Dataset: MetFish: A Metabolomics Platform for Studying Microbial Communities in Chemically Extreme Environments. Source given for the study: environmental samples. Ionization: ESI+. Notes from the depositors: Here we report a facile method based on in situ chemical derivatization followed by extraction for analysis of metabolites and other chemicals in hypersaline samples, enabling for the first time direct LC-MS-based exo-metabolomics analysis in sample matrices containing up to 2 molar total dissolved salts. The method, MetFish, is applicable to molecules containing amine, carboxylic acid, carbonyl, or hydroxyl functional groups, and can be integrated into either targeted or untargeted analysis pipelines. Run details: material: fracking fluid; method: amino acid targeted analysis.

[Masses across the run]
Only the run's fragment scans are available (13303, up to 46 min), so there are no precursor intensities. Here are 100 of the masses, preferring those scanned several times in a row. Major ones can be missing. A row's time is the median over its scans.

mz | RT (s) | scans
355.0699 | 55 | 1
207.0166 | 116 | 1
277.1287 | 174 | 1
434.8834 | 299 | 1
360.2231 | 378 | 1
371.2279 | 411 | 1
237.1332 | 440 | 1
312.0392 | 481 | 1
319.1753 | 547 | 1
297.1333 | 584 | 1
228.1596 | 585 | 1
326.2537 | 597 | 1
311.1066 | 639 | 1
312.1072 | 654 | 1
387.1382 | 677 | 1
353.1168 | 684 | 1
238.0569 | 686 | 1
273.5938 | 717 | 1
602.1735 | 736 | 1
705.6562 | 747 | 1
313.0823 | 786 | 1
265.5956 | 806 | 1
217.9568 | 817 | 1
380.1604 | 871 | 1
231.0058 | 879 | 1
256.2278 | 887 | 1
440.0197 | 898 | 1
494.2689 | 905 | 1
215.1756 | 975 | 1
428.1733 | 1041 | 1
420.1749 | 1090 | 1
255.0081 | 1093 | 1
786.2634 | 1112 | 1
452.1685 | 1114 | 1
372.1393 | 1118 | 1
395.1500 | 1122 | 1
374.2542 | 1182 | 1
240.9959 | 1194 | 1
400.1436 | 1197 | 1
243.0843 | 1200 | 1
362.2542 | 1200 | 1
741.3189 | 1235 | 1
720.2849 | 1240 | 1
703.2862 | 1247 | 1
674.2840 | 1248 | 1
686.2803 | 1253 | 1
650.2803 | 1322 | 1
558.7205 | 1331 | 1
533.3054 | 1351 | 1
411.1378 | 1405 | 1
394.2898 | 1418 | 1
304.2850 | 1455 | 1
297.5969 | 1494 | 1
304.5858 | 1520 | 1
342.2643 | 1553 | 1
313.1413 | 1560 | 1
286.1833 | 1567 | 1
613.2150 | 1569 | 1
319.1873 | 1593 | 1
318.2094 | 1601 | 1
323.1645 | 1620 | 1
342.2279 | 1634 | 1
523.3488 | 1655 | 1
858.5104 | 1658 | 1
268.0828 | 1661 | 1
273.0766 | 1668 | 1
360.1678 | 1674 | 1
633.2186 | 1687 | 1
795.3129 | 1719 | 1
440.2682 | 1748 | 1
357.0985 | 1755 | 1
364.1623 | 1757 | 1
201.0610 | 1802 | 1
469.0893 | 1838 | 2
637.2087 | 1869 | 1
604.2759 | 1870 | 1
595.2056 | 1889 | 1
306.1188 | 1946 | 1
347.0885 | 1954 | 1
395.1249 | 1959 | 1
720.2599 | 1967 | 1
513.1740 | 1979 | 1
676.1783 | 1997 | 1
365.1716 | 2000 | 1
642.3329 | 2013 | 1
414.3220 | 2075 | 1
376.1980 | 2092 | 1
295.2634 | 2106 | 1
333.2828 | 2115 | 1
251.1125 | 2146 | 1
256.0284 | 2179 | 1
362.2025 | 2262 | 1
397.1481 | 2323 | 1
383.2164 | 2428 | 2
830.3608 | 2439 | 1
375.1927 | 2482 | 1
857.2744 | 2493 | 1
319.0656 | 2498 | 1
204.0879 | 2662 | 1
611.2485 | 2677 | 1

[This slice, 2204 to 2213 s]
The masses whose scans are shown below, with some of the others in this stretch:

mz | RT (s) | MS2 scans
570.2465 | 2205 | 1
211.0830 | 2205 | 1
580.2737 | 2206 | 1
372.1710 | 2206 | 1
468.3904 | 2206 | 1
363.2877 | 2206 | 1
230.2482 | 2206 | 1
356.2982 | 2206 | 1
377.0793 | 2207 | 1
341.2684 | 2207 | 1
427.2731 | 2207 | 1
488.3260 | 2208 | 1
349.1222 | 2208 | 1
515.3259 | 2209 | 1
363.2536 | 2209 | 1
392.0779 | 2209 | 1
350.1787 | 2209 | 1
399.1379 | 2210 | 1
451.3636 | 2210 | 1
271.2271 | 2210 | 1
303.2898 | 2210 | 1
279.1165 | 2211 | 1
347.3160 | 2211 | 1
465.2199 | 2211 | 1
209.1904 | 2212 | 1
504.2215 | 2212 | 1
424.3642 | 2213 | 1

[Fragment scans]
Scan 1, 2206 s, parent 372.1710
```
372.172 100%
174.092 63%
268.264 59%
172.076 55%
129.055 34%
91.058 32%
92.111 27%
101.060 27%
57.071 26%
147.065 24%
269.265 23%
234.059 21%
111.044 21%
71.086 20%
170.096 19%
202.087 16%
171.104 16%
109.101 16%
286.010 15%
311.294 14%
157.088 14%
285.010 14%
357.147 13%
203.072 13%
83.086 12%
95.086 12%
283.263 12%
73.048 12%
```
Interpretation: Small ions: 111.044 C6H7O2+, 109.101 C8H13+, 101.060 C5H9O2+, 95.086 C7H11+, 83.086 C6H11+, 71.086 C5H11+, 57.071 C4H9+. No confident formula. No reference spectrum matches.

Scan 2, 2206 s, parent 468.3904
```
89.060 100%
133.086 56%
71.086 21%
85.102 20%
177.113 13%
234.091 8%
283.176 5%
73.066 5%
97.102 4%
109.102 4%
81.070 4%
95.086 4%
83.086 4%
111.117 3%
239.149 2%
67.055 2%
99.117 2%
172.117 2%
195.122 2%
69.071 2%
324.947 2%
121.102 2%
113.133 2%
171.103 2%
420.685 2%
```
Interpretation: Tentatively Hexaethylene glycol monododecyl ether, CCCCCCCCCCCCOCCOCCOCCOCCOCCOCCO or a related isomer (C24H50O7, [M+NH4]+). Class: Organooxygen compounds.
Annotated peaks: 283.176 C12H27O7+ | 109.102 C8H13+ | 97.102 C7H13+ | 85.102 C6H13+ | 81.070 C6H9+ | 73.066 C4H9O+ | 71.086 C5H11+
Structure candidates for C24H50O7 [M+NH4]+, most likely first: Hexaethylene glycol monododecyl ether, CCCCCCCCCCCCOCCOCCOCCOCCOCCOCCO: 0.33 | other: 0.67

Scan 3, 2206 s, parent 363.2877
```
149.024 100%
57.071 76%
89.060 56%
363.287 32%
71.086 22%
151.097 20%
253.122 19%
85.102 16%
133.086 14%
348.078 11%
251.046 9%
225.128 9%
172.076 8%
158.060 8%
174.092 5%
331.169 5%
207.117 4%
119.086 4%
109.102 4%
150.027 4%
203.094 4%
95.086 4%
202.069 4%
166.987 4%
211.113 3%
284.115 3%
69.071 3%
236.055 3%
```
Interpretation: Small ions: 133.086 C6H13O3+, 89.060 C4H9O2+, 85.102 C6H13+, 71.086 C5H11+, 57.071 C4H9+. Commonly read as 89.060 (polyethylene glycol unit), though other structures fit. No confident formula. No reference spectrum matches.

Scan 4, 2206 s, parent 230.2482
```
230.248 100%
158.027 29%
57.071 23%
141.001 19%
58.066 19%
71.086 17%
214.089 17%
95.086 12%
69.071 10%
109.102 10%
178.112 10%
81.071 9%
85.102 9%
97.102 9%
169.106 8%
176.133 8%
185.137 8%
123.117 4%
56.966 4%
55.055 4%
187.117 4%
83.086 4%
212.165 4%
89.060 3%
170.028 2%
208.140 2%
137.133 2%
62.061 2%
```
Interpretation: Composition C14H32NO+; not identified further.
Annotated peaks: 230.248 C14H32NO+ precursor | 123.117 C9H15+ | 109.102 C8H13+ | 97.102 C7H13+ | 95.086 C7H11+ | 85.102 C6H13+ | 83.086 C6H11+ | 81.071 C6H9+ | 71.086 C5H11+ | 69.071 C5H9+ | 57.071 C4H9+ | 55.055 C4H7+

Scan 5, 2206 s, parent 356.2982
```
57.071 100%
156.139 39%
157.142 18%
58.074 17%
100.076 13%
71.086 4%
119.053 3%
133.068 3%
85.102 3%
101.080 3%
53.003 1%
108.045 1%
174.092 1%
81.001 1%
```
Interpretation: Candidate ion formulas, none certain: C21H42NOS+, score 0.78. The first would be C21H41NOS as [M+H]+. If C21H42NOS+: assigned ions: 156.139 C9H18NO+, 100.076 C5H10NO+, 57.071 C4H9+. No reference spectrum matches.

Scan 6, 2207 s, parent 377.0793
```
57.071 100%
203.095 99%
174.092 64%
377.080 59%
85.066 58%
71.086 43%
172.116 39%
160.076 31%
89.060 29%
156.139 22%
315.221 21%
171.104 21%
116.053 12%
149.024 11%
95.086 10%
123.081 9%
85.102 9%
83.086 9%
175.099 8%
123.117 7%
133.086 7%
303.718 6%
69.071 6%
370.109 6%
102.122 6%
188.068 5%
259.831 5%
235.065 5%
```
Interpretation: Small ions: 123.117 C9H15+, 95.086 C7H11+, 89.060 C4H9O2+, 85.102 C6H13+, 85.066 C5H9O+, 83.086 C6H11+, 71.086 C5H11+, 69.071 C5H9+, 57.071 C4H9+. Commonly read as 89.060 (polyethylene glycol unit), though other structures fit. Candidate ion formulas, none certain: C18H18FN2O2S2+, score 0.30. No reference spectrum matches.

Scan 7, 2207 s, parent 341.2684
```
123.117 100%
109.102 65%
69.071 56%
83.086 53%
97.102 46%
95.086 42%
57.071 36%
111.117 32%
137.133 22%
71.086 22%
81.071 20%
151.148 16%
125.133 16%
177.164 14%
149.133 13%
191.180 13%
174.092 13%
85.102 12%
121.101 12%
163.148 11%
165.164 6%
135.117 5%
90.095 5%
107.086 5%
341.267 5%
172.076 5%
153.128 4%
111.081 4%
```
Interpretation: Tentative composition C20H37O4+.
Annotated peaks: 341.267 C20H37O4+ precursor | 191.180 C14H23+ | 177.164 C13H21+ | 165.164 C12H21+ | 163.148 C12H19+ | 153.128 C10H17O+ | 151.148 C11H19+ | 149.133 C11H17+ | 137.133 C10H17+ | 135.117 C10H15+ | 125.133 C9H17+ | 123.117 C9H15+ | 121.101 C9H13+ | 111.117 C8H15+ | 111.081 C7H11O+ | 109.102 C8H13+ | 107.086 C8H11+ | 97.102 C7H13+ | 95.086 C7H11+ | 85.102 C6H13+ | 83.086 C6H11+ | 81.071 C6H9+ | 71.086 C5H11+ | 69.071 C5H9+ | 57.071 C4H9+

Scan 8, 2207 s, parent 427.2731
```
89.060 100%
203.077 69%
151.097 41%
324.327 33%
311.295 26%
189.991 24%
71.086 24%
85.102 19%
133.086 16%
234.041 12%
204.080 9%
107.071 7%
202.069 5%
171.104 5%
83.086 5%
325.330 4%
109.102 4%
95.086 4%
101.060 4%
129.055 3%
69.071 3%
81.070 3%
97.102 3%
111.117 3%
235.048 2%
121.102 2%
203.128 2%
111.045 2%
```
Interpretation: Tentatively 2-[2-(2-tetradecoxyethoxy)ethoxy]ethyl hydrogen sulfate, CCCCCCCCCCCCCCOCCOCCOCCOS(=O)(=O)O or a related isomer (C20H42O7S, [M+H]+).
Annotated peaks: 151.097 C6H15O4+ | 133.086 C6H13O3+ | 109.102 C8H13+ | 107.071 C4H11O3+ | 95.086 C7H11+ | 89.060 C4H9O2+ | 85.102 C6H13+ | 83.086 C6H11+ | 71.086 C5H11+
Structure candidates for C20H42O7S [M+H]+, most likely first: 2-[2-(2-tetradecoxyethoxy)ethoxy]ethyl hydrogen sulfate, CCCCCCCCCCCCCCOCCOCCOCCOS(=O)(=O)O: 0.41 | other: 0.59

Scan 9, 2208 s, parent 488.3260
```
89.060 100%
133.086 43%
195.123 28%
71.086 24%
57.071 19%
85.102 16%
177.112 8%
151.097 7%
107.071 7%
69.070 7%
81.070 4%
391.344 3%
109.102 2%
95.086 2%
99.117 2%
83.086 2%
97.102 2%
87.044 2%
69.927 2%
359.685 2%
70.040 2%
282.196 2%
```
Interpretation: Likely CCCCCCCCCCCCCCOCCOCCOCCOCCOS(=O)(=O)O or a close isomer (C22H46O8S, [M+NH4]+).
Annotated peaks: 195.123 C8H19O5+ | 177.112 C8H17O4+ | 151.097 C6H15O4+ | 133.086 C6H13O3+ | 107.071 C4H11O3+ | 89.060 C4H9O2+ | 85.102 C6H13+ | 81.070 C6H9+ | 71.086 C5H11+ | 69.070 C5H9+ | 57.071 C4H9+

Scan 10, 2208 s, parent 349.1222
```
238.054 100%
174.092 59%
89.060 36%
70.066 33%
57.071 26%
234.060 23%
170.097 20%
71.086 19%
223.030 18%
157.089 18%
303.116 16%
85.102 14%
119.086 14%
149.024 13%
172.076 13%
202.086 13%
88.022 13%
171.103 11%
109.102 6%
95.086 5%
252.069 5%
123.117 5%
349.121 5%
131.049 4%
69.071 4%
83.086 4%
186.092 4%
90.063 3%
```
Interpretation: Tentatively CN(C)c1cccc2c(S(=O)(=O)N3CCCC3C(=O)O)cccc12 (C17H20N2O4S, [M+H]+).
Annotated peaks: 349.121 C17H21N2O4S+ precursor | 252.069 C12H14NO3S+ loss of C5H7NO | 238.054 C11H12NO3S+ | 234.060 C12H12NO2S+ | 223.030 C10H9NO3S+• | 202.086 C12H12NO2+ | 172.076 C11H10NO+ | 157.089 C11H11N+• | 149.024 C8H5O3+ | 131.049 C9H7O+ | 123.117 C9H15+ | 119.086 C9H11+ | 109.102 C8H13+ | 95.086 C7H11+ | 88.022 C3H6NS+ | 85.102 C6H13+ | 71.086 C5H11+ | 70.066 C4H8N+ | 69.071 C5H9+ | 57.071 C4H9+
Structure candidates for C17H20N2O4S [M+H]+, most likely first: CN(C)c1cccc2c(S(=O)(=O)N3CCCC3C(=O)O)cccc12: 0.53 | other: 0.47

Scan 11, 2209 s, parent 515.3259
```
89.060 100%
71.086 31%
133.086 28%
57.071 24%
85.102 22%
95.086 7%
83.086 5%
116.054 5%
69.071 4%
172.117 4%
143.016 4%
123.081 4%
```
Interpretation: Small ions: 133.086 C6H13O3+, 95.086 C7H11+, 89.060 C4H9O2+, 85.102 C6H13+, 83.086 C6H11+, 71.086 C5H11+, 57.071 C4H9+. Commonly read as 133.086 (polyethylene glycol unit), 89.060 (polyethylene glycol unit), though other structures fit. Candidate ion formulas, none certain: C24H51O9S+, score 0.40. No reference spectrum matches.

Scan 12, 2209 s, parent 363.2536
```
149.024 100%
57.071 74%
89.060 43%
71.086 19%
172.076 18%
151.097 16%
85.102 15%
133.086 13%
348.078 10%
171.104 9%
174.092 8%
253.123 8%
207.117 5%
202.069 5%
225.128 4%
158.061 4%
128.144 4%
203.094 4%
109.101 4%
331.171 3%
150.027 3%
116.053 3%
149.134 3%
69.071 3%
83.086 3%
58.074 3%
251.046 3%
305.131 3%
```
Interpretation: Likely formula C22H34O4 ([M+H]+, ion C22H35O4+). Class: Benzene and substituted derivatives.
Annotated peaks: 151.097 C6H15O4+ | 149.024 C8H5O3+ | 85.102 C6H13+ | 71.086 C5H11+ | 57.071 C4H9+
Structure candidates for C22H34O4 [M+H]+, most likely first: Diisoheptyl phthalate, CC(C)CCCCOC(=O)c1ccccc1C(=O)OCCCCC(C)C: 0.25 | Diheptyl phthalate, CCCCCCCOC(=O)c1ccccc1C(=O)OCCCCCCC: 0.10 | bis(2-ethylpentyl) benzene-1,2-dicarboxylate, CCCC(CC)COC(=O)c1ccccc1C(=O)OCC(CC)CCC: 0.03 | bis(2,4-dimethylpentan-3-yl) benzene-1,2-dicarboxylate, CC(C)C(OC(=O)c1ccccc1C(=O)OC(C(C)C)C(C)C)C(C)C: 0.03 | bis(3-ethylpentan-3-yl) benzene-1,2-dicarboxylate, CCC(CC)(CC)OC(=O)c1ccccc1C(=O)OC(CC)(CC)CC: 0.03 | other: 0.56

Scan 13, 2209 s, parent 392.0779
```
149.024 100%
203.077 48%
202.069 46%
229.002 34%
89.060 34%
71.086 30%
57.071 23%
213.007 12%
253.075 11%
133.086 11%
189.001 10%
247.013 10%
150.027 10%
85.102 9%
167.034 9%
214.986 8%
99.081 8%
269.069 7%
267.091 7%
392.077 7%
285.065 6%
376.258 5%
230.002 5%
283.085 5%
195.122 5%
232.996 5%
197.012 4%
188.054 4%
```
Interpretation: Small ions: 133.086 C6H13O3+, 99.081 C6H11O+, 89.060 C4H9O2+, 85.102 C6H13+, 71.086 C5H11+, 57.071 C4H9+. Commonly read as 89.060 (polyethylene glycol unit), though other structures fit. Candidate ion formulas, none certain: C16H19NNaO7S+, score 0.10. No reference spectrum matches.

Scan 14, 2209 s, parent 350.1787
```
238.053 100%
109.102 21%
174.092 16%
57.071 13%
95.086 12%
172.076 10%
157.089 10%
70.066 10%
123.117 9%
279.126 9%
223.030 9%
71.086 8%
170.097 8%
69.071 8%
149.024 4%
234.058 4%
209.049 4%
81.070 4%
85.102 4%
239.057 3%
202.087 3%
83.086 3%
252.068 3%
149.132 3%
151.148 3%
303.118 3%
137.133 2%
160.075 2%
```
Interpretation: Candidate ion formulas, none certain: C19H28NO3S+, score 0.84. The first would be C19H27NO3S as [M+H]+. If C19H28NO3S+: fragment formulas: 238.053 C11H12NO3S+, 172.076 C11H10NO+, 149.024 C8H5O3+, 123.117 C9H15+, 109.102 C8H13+, 95.086 C7H11+, 71.086 C5H11+, 70.066 C4H8N+, 69.071 C5H9+, 57.071 C4H9+. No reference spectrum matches.

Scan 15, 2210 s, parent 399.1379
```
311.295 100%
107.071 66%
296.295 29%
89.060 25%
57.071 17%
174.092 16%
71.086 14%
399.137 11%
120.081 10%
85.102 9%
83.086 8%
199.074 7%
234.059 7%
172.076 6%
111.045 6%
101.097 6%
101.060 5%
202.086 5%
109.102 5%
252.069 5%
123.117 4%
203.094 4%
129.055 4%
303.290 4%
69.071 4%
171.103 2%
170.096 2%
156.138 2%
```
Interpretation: Small ions: 120.081 C8H10N+, 111.045 C6H7O2+, 107.071 C4H11O3+, 101.097 C6H13O+, 101.060 C5H9O2+, 89.060 C4H9O2+, 85.102 C6H13+, 83.086 C6H11+, 71.086 C5H11+, 57.071 C4H9+. Commonly read as 89.060 (polyethylene glycol unit), though other structures fit. No confident formula. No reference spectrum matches.

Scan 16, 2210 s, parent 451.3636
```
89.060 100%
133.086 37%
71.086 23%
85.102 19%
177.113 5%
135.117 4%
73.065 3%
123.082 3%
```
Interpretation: Comes out with scan 2, and together they fit one molecule, C24H50O7, as [M+NH4]+ there and [M+H]+ here. So this ion is probably C24H51O7+.
Annotated peaks: 85.102 C6H13+ | 71.086 C5H11+

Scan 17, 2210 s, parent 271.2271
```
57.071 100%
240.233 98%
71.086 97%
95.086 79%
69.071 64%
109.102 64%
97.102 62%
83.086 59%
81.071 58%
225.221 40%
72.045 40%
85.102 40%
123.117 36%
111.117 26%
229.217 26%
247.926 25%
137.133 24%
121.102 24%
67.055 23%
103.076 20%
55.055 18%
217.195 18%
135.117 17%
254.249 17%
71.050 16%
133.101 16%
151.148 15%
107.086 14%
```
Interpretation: Composition C16H31O3+; not identified further.
Annotated peaks: 229.217 C14H29O2+ loss of C2H2O | 151.148 C11H19+ | 137.133 C10H17+ | 135.117 C10H15+ | 133.101 C10H13+ | 123.117 C9H15+ | 121.102 C9H13+ | 111.117 C8H15+ | 109.102 C8H13+ | 107.086 C8H11+ | 103.076 C5H11O2+ | 97.102 C7H13+ | 95.086 C7H11+ | 85.102 C6H13+ | 83.086 C6H11+ | 81.071 C6H9+ | 71.086 C5H11+ | 71.050 C4H7O+ | 69.071 C5H9+ | 67.055 C5H7+ | 57.071 C4H9+ | 55.055 C4H7+

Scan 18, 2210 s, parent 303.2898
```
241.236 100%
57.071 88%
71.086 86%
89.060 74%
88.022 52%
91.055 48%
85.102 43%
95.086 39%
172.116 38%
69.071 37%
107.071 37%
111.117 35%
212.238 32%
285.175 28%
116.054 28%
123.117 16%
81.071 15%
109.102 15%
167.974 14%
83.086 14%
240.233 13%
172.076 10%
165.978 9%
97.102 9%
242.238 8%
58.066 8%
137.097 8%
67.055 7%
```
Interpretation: Likely formula C18H38O3 ([M+H]+, ion C18H39O3+).
Annotated peaks: 123.117 C9H15+ | 111.117 C8H15+ | 109.102 C8H13+ | 107.071 C4H11O3+ | 97.102 C7H13+ | 95.086 C7H11+ | 85.102 C6H13+ | 83.086 C6H11+ | 81.071 C6H9+ | 71.086 C5H11+ | 69.071 C5H9+ | 67.055 C5H7+ | 57.071 C4H9+

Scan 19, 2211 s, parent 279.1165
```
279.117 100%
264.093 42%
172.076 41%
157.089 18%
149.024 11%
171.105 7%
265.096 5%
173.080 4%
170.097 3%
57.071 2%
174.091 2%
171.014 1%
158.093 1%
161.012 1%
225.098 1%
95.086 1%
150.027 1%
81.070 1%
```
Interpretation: Likely formula C14H18N2O2S ([M+H]+, ion C14H19N2O2S+).
Annotated peaks: 279.117 C14H19N2O2S+ precursor | 264.093 C13H16N2O2S+• | 172.076 C11H10NO+ | 157.089 C11H11N+• | 57.071 C4H9+
Structure candidates for C14H18N2O2S [M+H]+, most likely first: 5-(dimethylamino)-N,N-dimethylnaphthalene-1-sulfonamide, CN(C)c1cccc2c(S(=O)(=O)N(C)C)cccc12: 0.21 | 5-(dimethylamino)-N-ethylnaphthalene-1-sulfonamide, CCNS(=O)(=O)c1cccc2c(N(C)C)cccc12: 0.17 | other: 0.62

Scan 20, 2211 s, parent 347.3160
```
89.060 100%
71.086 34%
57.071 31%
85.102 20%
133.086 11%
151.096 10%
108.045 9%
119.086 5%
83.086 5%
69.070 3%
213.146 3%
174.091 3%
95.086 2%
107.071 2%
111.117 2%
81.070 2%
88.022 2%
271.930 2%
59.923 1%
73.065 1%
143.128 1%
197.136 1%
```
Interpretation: Tentatively 2-[2-(2-tetradecoxyethoxy)ethoxy]ethanol, CCCCCCCCCCCCCCOCCOCCOCCO or a related isomer (C20H42O4, [M+H]+).
Annotated peaks: 151.096 C6H15O4+ | 119.086 C9H11+ | 85.102 C6H13+ | 83.086 C6H11+ | 71.086 C5H11+ | 57.071 C4H9+
Structure candidates for C20H42O4 [M+H]+, most likely first: 2-[2-(2-tetradecoxyethoxy)ethoxy]ethanol, CCCCCCCCCCCCCCOCCOCCOCCO: 0.41 | other: 0.59

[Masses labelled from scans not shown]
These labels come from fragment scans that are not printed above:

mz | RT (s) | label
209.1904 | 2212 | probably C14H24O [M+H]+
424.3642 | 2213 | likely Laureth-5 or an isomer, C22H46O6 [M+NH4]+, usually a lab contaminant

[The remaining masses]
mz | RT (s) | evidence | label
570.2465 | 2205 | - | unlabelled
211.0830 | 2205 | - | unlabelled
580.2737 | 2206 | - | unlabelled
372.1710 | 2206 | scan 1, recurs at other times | unlabelled (perhaps background, or a peak's tail)
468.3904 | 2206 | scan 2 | tentatively Hexaethylene glycol monododecyl ether or an isomer, C24H50O7 [M+NH4]+, usually a lab contaminant
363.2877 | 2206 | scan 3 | unlabelled
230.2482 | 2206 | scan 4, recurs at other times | C14H32NO+ (perhaps background, or a peak's tail)
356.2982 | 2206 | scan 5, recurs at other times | unlabelled (perhaps background, or a peak's tail)
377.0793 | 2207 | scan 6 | unlabelled
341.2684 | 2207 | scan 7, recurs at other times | tentatively C20H37O4+ (perhaps background, or a peak's tail)
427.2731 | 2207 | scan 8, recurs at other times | tentatively 2-[2-(2-tetradecoxyethoxy)ethoxy]ethyl hydrogen sulfate or an isomer, C20H42O7S [M+H]+, usually a lab contaminant (perhaps background, or a peak's tail)
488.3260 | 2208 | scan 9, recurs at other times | likely CCCCCCCCCCCCCCOCCOCCOCCOCCOS(=O)(=O)O or an isomer, C22H46O8S [M+NH4]+, usually a lab contaminant (perhaps background, or a peak's tail)
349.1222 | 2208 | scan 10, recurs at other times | tentatively CN(C)c1cccc2c(S(=O)(=O)N3CCCC3C(=O)O)cccc12, C17H20N2O4S [M+H]+ (perhaps background, or a peak's tail)
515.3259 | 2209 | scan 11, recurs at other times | unlabelled (perhaps background, or a peak's tail)
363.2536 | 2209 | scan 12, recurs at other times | probably C22H34O4 [M+H]+ (perhaps background, or a peak's tail)
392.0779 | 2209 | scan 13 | unlabelled
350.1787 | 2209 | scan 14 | unlabelled
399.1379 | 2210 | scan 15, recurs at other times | unlabelled (perhaps background, or a peak's tail)
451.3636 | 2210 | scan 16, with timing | probably [M+H]+ of the molecule that gives 468.3904 (tentatively Hexaethylene glycol monododecyl ether or an isomer), usually a lab contaminant
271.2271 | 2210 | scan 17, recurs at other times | C16H31O3+ (perhaps background, or a peak's tail)
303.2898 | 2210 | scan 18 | probably C18H38O3 [M+H]+
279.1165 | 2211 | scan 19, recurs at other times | probably C14H18N2O2S [M+H]+ (perhaps background, or a peak's tail)
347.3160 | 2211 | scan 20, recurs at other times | tentatively 2-[2-(2-tetradecoxyethoxy)ethoxy]ethanol or an isomer, C20H42O4 [M+H]+, usually a lab contaminant (perhaps background, or a peak's tail)
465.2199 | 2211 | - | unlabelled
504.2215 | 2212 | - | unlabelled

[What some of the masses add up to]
- At 2206 s, 2 masses probably come from one molecule, tentatively Hexaethylene glycol monododecyl ether or an isomer (C24H50O7), usually a lab contaminant: 468.3904 [M+NH4]+ and 451.3636 [M+H]+.